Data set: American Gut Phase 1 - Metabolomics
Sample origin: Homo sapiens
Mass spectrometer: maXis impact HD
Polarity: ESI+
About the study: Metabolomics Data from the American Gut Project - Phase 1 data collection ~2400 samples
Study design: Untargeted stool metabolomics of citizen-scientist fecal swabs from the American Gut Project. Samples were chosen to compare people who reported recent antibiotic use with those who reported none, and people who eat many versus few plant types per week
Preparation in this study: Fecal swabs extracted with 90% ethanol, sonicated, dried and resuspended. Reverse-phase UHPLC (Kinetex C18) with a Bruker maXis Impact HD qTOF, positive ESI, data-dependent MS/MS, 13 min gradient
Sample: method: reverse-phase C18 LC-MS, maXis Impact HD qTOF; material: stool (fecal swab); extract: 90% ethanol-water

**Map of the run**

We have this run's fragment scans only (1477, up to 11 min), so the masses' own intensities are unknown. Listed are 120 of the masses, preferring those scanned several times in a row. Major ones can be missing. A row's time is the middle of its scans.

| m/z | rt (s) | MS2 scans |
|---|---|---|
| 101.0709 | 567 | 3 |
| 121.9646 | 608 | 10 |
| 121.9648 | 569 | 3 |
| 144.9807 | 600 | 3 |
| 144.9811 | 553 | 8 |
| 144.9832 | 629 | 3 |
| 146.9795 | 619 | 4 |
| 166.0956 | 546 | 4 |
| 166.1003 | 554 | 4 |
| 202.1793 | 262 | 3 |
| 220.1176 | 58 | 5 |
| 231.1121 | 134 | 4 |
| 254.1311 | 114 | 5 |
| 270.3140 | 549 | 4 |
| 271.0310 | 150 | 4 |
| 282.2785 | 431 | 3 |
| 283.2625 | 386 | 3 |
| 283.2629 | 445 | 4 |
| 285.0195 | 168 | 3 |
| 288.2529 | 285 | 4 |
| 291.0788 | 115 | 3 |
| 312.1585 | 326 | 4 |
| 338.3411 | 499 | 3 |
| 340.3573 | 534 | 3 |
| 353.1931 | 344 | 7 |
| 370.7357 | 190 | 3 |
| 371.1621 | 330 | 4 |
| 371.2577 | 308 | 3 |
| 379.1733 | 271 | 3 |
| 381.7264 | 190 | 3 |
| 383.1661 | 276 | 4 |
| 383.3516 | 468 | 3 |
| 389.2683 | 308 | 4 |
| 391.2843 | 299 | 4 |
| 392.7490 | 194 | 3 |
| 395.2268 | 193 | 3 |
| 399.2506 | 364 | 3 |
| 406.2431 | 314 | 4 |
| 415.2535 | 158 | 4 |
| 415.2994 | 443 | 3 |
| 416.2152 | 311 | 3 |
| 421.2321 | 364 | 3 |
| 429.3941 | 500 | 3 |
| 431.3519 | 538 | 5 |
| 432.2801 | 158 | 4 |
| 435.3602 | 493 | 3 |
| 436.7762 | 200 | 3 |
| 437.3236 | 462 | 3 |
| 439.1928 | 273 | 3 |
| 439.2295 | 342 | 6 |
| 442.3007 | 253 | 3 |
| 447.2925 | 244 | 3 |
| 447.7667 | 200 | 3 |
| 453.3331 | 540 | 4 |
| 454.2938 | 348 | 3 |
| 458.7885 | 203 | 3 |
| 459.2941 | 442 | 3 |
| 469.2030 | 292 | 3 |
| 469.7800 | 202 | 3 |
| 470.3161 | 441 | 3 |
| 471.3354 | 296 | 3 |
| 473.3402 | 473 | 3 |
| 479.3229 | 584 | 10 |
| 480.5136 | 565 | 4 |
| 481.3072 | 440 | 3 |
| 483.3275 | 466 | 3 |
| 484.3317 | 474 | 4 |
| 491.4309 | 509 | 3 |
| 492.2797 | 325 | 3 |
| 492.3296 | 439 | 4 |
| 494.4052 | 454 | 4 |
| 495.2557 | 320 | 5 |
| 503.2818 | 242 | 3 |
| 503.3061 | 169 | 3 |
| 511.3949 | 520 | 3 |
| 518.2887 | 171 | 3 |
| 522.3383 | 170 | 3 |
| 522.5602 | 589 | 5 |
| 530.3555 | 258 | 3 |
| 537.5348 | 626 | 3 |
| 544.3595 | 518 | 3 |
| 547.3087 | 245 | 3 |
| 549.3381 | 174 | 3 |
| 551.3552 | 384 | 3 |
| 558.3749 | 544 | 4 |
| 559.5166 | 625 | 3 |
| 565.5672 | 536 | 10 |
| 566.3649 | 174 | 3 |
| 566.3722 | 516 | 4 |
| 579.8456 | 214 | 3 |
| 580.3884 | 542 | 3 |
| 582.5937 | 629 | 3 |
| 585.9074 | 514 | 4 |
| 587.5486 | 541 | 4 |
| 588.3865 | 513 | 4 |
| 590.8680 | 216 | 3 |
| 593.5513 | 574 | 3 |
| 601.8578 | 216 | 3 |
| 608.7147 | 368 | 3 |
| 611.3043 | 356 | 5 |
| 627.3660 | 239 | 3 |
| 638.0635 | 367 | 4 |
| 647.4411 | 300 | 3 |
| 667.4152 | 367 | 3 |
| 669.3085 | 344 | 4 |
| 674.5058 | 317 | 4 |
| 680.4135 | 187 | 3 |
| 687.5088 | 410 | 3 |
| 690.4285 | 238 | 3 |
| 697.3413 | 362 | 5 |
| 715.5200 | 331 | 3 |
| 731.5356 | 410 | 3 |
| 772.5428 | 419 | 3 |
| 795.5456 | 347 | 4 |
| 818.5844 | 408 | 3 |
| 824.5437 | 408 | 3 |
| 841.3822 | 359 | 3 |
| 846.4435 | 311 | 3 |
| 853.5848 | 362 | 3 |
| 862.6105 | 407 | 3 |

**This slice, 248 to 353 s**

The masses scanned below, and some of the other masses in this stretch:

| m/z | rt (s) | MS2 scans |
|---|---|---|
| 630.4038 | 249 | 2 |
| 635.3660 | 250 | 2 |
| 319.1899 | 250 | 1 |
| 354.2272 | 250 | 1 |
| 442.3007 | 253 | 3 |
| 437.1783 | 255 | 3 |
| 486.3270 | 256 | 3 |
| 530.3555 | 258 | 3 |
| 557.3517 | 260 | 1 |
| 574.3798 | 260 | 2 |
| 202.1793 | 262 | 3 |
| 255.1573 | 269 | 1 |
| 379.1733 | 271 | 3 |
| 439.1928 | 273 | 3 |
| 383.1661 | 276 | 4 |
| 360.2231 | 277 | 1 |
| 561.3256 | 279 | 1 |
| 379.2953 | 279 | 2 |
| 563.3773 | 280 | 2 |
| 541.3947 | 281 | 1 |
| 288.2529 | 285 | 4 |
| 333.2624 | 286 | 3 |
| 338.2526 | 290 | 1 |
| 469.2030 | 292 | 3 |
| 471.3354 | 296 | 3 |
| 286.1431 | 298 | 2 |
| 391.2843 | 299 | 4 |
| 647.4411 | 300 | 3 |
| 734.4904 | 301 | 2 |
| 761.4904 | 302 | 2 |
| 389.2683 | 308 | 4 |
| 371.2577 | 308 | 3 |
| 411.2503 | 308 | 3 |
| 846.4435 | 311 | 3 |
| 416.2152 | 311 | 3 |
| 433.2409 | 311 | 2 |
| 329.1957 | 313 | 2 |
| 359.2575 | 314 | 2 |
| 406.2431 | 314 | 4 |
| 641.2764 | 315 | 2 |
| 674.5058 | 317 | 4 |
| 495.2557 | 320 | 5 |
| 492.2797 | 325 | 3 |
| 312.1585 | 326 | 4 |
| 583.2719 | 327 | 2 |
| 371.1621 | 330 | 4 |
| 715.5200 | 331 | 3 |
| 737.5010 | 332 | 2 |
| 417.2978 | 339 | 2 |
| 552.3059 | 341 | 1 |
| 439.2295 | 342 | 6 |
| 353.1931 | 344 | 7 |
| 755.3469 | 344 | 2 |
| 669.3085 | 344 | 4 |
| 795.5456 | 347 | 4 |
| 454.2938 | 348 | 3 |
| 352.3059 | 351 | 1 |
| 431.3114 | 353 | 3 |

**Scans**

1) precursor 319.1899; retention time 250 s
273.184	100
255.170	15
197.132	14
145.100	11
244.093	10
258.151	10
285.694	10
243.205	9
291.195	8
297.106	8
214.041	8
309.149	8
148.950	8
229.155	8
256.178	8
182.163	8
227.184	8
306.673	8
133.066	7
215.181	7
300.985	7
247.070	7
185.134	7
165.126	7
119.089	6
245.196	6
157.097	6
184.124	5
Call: Ion formula C19H27O4+; adduct and structure open. Confidence 0.95.
Peak formulas, by exact mass: 197.132 C15H17+; 273.184 C18H25O2+ (loss of CH2O2); 291.195 C18H27O3+ (loss of CO)

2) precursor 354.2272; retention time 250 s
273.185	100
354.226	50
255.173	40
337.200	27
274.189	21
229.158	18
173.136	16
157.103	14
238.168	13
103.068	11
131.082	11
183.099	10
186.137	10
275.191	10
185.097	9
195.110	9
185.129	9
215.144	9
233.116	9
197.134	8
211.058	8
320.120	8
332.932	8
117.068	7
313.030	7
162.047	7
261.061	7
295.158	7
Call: Ion formula C19H32NO5+; adduct and structure open. Confidence 0.96.
Peak formulas, by exact mass: 185.097 C13H13O+; 229.158 C16H21O+; 255.173 C18H23O+; 273.185 C18H25O2+; 337.200 C19H29O5+ (loss of NH3); 354.226 C19H32NO5+ (precursor)

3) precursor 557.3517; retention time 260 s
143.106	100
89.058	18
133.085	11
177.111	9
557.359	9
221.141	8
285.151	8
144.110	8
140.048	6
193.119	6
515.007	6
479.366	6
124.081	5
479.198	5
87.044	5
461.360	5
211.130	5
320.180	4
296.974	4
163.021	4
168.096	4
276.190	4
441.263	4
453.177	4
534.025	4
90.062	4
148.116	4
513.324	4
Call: Ion formula C26H53O12+; adduct and structure open. Confidence 0.95.
Peak formulas, by exact mass: 87.044 C4H7O2+; 133.085 C6H13O3+; 143.106 C8H15O2+

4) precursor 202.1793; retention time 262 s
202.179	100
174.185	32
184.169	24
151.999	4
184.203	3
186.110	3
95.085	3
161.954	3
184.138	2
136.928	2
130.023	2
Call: Ion C11H24NO2+, likely [M+H]+ of C11H23NO2; structure open. Confidence 0.93.
Peak formulas, by exact mass: 95.085 C7H11+; 174.185 C10H24NO+ (loss of CO); 184.169 C11H22NO+ (loss of H2O); 202.179 C11H24NO2+ (precursor)
Candidates for C11H23NO2 [M+H]+, with the chance of each: CCCCCCCCN(C=O)CCO (in silico), p=0.18; none of these, p=0.82

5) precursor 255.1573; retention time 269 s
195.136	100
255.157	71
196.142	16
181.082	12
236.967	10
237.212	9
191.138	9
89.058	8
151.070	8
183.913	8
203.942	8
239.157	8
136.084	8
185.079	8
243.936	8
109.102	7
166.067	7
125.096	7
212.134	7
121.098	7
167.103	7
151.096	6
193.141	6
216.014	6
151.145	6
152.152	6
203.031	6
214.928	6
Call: Ion formula C12H24NaO4+; adduct and structure open. Confidence 0.92.
Peak formulas, by exact mass: 125.096 C8H13O+; 151.096 C6H15O4+; 195.136 C10H20NaO2+ (loss of C2H4O2); 255.157 C12H24NaO4+ (precursor)

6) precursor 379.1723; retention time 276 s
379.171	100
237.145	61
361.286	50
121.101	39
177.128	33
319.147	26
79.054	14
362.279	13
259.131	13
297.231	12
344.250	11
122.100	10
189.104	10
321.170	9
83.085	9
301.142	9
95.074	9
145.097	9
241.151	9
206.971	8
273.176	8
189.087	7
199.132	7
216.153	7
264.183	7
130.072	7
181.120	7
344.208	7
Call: Tentative composition C18H28NaO7+.

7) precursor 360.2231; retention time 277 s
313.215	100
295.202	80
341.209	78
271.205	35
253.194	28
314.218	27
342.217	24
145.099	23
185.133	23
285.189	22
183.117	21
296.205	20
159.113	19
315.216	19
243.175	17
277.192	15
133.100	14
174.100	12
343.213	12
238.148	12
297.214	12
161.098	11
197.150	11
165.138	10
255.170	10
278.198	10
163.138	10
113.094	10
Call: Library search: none. Formula: undetermined. By mass alone: 165.138 C10H17N2+, 133.100 C10H13+.

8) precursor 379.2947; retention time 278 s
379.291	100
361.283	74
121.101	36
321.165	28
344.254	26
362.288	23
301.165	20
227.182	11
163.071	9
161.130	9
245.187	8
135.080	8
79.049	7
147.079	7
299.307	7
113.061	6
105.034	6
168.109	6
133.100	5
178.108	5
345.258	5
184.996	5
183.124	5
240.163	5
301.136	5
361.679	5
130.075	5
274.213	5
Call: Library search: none. Formula: undetermined. Losses from the precursor: H2O to 361.283. By mass alone: 133.100 C10H13+, 121.101 C9H13+.

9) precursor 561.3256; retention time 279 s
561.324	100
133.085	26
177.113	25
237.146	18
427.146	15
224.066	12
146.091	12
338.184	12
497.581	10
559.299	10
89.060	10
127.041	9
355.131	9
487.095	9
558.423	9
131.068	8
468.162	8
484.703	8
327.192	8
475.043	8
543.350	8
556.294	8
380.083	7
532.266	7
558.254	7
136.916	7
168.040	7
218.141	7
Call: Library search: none. Formula: undetermined. By mass alone: 89.060 C4H9O2+. Often a marker: 89.060 (polyethylene glycol unit); isomers are possible.

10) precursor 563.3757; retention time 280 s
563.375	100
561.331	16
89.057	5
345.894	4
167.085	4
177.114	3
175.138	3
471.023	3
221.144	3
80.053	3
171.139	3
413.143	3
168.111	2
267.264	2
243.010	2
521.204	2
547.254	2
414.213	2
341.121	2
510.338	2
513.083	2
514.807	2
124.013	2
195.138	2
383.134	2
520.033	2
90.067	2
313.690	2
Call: Ion formula C27H56NaO10+; adduct and structure open. This ion alone may not settle the call.

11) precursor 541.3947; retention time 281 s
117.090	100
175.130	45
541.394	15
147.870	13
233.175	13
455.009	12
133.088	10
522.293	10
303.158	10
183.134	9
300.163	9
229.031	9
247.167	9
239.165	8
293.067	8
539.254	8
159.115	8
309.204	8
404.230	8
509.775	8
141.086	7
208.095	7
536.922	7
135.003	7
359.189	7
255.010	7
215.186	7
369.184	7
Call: Likely PPG (9), CC(O)COC(C)COC(C)COC(C)COC(C)COC(C)COC(C)COC(C)COC(C)CO (C27H56O10, [M+H]+). Confidence 0.83. Likely class: Organooxygen compounds.
Peak formulas, by exact mass: 117.090 C6H13O2+; 233.175 C12H25O4+; 239.165 C14H23O3+; 247.167 C16H23O2+; 359.189 C14H31O10+; 541.394 C27H57O10+ (precursor)
Candidates for C27H56O10 [M+H]+, with the chance of each: PPG (9), CC(O)COC(C)COC(C)COC(C)COC(C)COC(C)COC(C)COC(C)COC(C)CO, p=0.83; none of these, p=0.17

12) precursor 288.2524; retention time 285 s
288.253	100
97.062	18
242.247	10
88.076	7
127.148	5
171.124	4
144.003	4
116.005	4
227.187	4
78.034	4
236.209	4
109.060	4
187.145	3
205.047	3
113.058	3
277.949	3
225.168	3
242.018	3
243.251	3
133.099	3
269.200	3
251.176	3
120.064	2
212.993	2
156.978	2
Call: Tentative composition C16H34NO3+.

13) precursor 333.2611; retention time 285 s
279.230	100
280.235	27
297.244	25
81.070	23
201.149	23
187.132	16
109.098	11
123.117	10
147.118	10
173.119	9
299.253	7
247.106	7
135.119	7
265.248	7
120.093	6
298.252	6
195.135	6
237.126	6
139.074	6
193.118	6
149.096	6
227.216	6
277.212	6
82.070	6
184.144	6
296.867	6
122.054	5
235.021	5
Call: Tentative composition C18H37O5+. A better scan would help confirm this. Confidence 0.86.
Peak formulas, by exact mass: 81.070 C6H9+; 123.117 C9H15+; 139.074 C8H11O2+; 149.096 C10H13O+; 187.132 C10H19O3+; 201.149 C11H21O3+; 279.230 C18H31O2+ (loss of 3 H2O); 297.244 C18H33O3+ (loss of 2 H2O)
Candidates for C18H36O5 [M+H]+, with the chance of each: Isophloionolic acid, O=C(O)CCCCCCCC(O)C(O)CCCCCCCCO, p=0.11; 9,10,13-trihydroxystearic acid, CCCCCC(O)CCC(O)C(O)CCCCCCCC(=O)O, p=0.03; 9,10,12-trihydroxyoctadecanoic acid, CCCCCCC(O)CC(O)C(O)CCCCCCCC(=O)O, p=0.03; none of these, p=0.83

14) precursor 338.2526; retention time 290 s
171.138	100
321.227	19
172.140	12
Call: Ion formula C16H36NO6+; adduct and structure open. This ion alone may not settle the call. Confidence 0.94.
Peak formulas, by exact mass: 171.138 C10H19O2+; 321.227 C16H33O6+ (loss of NH3)

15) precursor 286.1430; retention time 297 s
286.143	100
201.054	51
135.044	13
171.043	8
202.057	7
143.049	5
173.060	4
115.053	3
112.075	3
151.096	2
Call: [M+H]+ of Piperine (C17H19NO3); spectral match. O=C(C=CC=Cc1ccc2c(c1)OCO2)N1CCCCC1. Belongs to Alkaloids and derivatives.
Peak formulas, by exact mass: 112.075 C6H10NO+ from *C(=O)N1CCCCC1; 135.044 C8H7O2+; 143.049 C10H7O+; 171.043 C11H7O2+; 173.060 C11H9O2+ from *C=CC=Cc1ccc2c(c1)OCO2; 201.054 C12H9O3+ from *C(=O)C=CC=Cc1ccc2c(c1)OCO2; 286.143 C17H20NO3+ (precursor)

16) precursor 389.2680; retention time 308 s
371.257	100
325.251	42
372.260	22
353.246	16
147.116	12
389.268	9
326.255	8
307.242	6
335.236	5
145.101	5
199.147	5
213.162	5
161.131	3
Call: Ion formula C24H37O4+; adduct and structure open. Confidence 1.00.
Peak formulas, by exact mass: 145.101 C11H13+; 147.116 C11H15+; 199.147 C15H19+; 307.242 C23H31+; 325.251 C23H33O+ (loss of CH2O2 + H2O); 335.236 C24H31O+ (loss of 3 H2O); 353.246 C24H33O2+ (loss of 2 H2O); 371.257 C24H35O3+ (loss of H2O); 389.268 C24H37O4+ (precursor)

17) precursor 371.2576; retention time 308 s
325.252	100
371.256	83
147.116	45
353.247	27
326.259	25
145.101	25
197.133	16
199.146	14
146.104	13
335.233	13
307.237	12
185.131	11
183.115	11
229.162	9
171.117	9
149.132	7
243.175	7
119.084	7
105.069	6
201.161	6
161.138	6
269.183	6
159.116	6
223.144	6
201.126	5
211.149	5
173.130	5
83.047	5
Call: Ion formula C24H35O3+; adduct and structure open. Confidence 1.00. Likely class: Steroids and steroid derivatives. May be an in-source fragment.
Peak formulas, by exact mass: 105.069 C8H9+; 119.084 C9H11+; 145.101 C11H13+; 147.116 C11H15+; 149.132 C11H17+; 159.116 C12H15+; 171.117 C13H15+; 185.131 C14H17+; 201.126 C14H17O+; 211.149 C16H19+; 243.175 C17H23O+; 325.252 C23H33O+ (loss of CH2O2); 326.259 C23H34O+•; 353.247 C24H33O2+ (loss of H2O); 371.256 C24H35O3+ (precursor)

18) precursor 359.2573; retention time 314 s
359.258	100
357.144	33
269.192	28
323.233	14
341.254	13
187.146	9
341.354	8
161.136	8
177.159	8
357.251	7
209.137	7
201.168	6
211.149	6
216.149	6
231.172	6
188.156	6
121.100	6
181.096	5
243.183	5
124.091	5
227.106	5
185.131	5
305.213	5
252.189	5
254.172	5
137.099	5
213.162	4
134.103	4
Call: Tentative composition C23H35O3+.

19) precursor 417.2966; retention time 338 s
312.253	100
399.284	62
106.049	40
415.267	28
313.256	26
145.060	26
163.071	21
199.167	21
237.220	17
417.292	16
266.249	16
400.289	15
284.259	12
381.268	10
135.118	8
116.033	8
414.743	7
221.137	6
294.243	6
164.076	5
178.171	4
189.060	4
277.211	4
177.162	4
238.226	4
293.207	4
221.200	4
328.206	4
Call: Ion C21H41N2O6+, likely [M+H]+ of C21H40N2O6; structure open. Confidence 0.95. Likely class: Carboxylic acids and derivatives.
Peak formulas, by exact mass: 106.049 C3H8NO3+; 135.118 C10H15+; 145.060 C5H9N2O3+; 163.071 C5H11N2O4+; 237.220 C16H29O+; 284.259 C17H34NO2+; 294.243 C18H32NO2+; 312.253 C18H34NO3+; 399.284 C21H39N2O5+ (loss of H2O); 417.292 C21H41N2O6+ (precursor)
Candidates for C21H40N2O6 [M+H]+, with the chance of each: CCCCCCCCCCCCCC(O)CC(=O)NCC(=O)NC(CO)C(=O)O (in silico), p=0.20; CC(C)CCCCCCCCCCC(O)CC(=O)NCC(=O)NC(CO)C(=O)O (in silico), p=0.04; none of these, p=0.76

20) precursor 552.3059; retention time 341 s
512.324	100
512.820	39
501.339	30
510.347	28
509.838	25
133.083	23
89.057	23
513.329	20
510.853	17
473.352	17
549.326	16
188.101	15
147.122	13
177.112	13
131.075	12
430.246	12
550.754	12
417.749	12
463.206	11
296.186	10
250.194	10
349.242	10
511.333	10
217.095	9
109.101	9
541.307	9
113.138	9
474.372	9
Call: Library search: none. Formula: undetermined. By mass alone: 109.101 C8H13+.

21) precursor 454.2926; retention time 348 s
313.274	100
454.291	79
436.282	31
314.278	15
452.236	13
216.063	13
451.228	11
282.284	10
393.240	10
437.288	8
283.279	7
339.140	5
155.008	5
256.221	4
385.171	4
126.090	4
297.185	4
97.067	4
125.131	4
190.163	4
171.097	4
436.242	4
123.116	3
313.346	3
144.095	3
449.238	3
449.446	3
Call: LPE 16:0, C21H44NO7P, [M+H]+; lysophosphatidylethanolamine by its class-specific fragments.
Peak formulas, by exact mass: 126.090 C7H12NO+; 216.063 C5H15NO6P+; 313.274 C19H37O3+; 393.240 C19H38O6P+ (loss of C2H7NO); 436.282 C21H43NO6P+ (loss of H2O); 454.291 C21H45NO7P+ (precursor)

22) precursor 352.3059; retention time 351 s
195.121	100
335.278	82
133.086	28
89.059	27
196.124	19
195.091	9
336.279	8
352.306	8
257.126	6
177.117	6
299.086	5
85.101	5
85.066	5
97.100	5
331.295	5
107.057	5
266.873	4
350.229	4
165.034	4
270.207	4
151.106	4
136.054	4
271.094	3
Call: Ion C18H42NO5+, likely [M+NH4]+ of C18H38O5; structure open. Confidence 0.96. Likely class: Organooxygen compounds.
Peak formulas, by exact mass: 85.101 C6H13+; 97.100 C7H13+; 195.121 C8H19O5+; 335.278 C18H39O5+ (loss of NH3); 352.306 C18H42NO5+ (precursor)
Candidates for C18H38O5 [M+NH4]+, with the chance of each: 2-[2-[2-(2-decoxyethoxy)ethoxy]ethoxy]ethanol, CCCCCCCCCCOCCOCCOCCOCCO, p=0.49; 2-[2-[2-[2-(2-methylnonoxy)ethoxy]ethoxy]ethoxy]ethanol, CCCCCCCC(C)COCCOCCOCCOCCO, p=0.06; 2-[2-[2-[2-(8-methylnonoxy)ethoxy]ethoxy]ethoxy]ethanol, CC(C)CCCCCCCOCCOCCOCCOCCO, p=0.06; 2-[2-[2-[2-(2-propylheptoxy)ethoxy]ethoxy]ethoxy]ethanol, CCCCCC(CCC)COCCOCCOCCOCCO, p=0.04; none of these, p=0.35

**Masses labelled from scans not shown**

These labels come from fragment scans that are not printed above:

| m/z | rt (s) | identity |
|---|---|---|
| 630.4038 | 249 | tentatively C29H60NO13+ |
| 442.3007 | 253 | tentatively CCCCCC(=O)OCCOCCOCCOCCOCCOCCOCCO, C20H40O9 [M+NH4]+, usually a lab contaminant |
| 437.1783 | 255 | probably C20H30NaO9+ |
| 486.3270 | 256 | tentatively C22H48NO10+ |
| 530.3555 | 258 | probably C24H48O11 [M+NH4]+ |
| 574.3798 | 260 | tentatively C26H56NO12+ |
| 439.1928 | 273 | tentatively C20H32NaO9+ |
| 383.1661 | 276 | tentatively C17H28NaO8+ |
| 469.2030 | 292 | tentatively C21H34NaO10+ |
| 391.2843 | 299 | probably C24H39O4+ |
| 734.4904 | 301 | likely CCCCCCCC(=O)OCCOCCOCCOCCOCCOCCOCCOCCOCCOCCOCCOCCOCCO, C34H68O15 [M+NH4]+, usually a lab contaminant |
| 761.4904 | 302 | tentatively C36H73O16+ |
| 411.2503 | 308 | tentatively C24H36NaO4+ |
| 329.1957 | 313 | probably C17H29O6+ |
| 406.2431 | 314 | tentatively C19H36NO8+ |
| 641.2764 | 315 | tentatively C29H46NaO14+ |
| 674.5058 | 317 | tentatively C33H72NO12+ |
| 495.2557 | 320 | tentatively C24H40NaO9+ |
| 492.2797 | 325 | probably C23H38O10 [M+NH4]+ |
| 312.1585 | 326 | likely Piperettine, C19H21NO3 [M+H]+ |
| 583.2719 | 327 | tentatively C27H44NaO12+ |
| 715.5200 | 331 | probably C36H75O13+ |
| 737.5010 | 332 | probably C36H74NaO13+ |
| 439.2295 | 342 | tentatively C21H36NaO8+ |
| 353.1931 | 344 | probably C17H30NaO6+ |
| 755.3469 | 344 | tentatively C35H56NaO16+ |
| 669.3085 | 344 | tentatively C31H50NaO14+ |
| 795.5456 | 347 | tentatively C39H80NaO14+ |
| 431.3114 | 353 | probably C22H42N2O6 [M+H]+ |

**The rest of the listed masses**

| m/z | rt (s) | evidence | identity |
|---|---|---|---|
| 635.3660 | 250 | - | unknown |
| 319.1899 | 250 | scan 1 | C19H27O4+ |
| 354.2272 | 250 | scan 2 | C19H32NO5+ |
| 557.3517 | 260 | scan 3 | C26H53O12+ |
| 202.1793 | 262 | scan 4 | probably C11H23NO2 [M+H]+ |
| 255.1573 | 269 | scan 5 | C12H24NaO4+ |
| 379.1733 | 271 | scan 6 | tentatively C18H28NaO7+ |
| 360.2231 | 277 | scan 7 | unknown |
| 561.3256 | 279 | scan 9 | unknown |
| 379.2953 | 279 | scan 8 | unknown |
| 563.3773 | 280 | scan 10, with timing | probably [M+Na]+ of the molecule that gives 541.3947 (likely PPG (9)), usually a lab contaminant |
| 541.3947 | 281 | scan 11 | likely PPG (9), C27H56O10 [M+H]+, usually a lab contaminant |
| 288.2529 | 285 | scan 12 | tentatively C16H34NO3+ |
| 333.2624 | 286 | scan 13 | tentatively C18H37O5+ |
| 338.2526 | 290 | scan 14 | probably C16H36NO6+ |
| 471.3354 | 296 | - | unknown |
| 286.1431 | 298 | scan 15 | putatively Piperine, C17H19NO3 [M+H]+ |
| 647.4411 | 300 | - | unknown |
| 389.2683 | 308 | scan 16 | C24H37O4+ |
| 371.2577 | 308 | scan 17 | C24H35O3+ |
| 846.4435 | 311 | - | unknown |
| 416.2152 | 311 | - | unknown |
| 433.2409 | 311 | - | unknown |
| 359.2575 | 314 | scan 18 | tentatively C23H35O3+ |
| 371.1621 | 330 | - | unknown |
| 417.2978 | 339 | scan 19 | probably C21H40N2O6 [M+H]+ |
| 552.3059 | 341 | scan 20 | unknown |
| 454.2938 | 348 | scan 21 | LPE 16:0, C21H44NO7P [M+H]+ |
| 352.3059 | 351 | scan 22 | probably C18H38O5 [M+NH4]+ |

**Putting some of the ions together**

- At 281 s, 2 masses probably come from one molecule, likely PPG (9) (C27H56O10), usually a lab contaminant: 541.3947 [M+H]+ and 563.3773 [M+Na]+.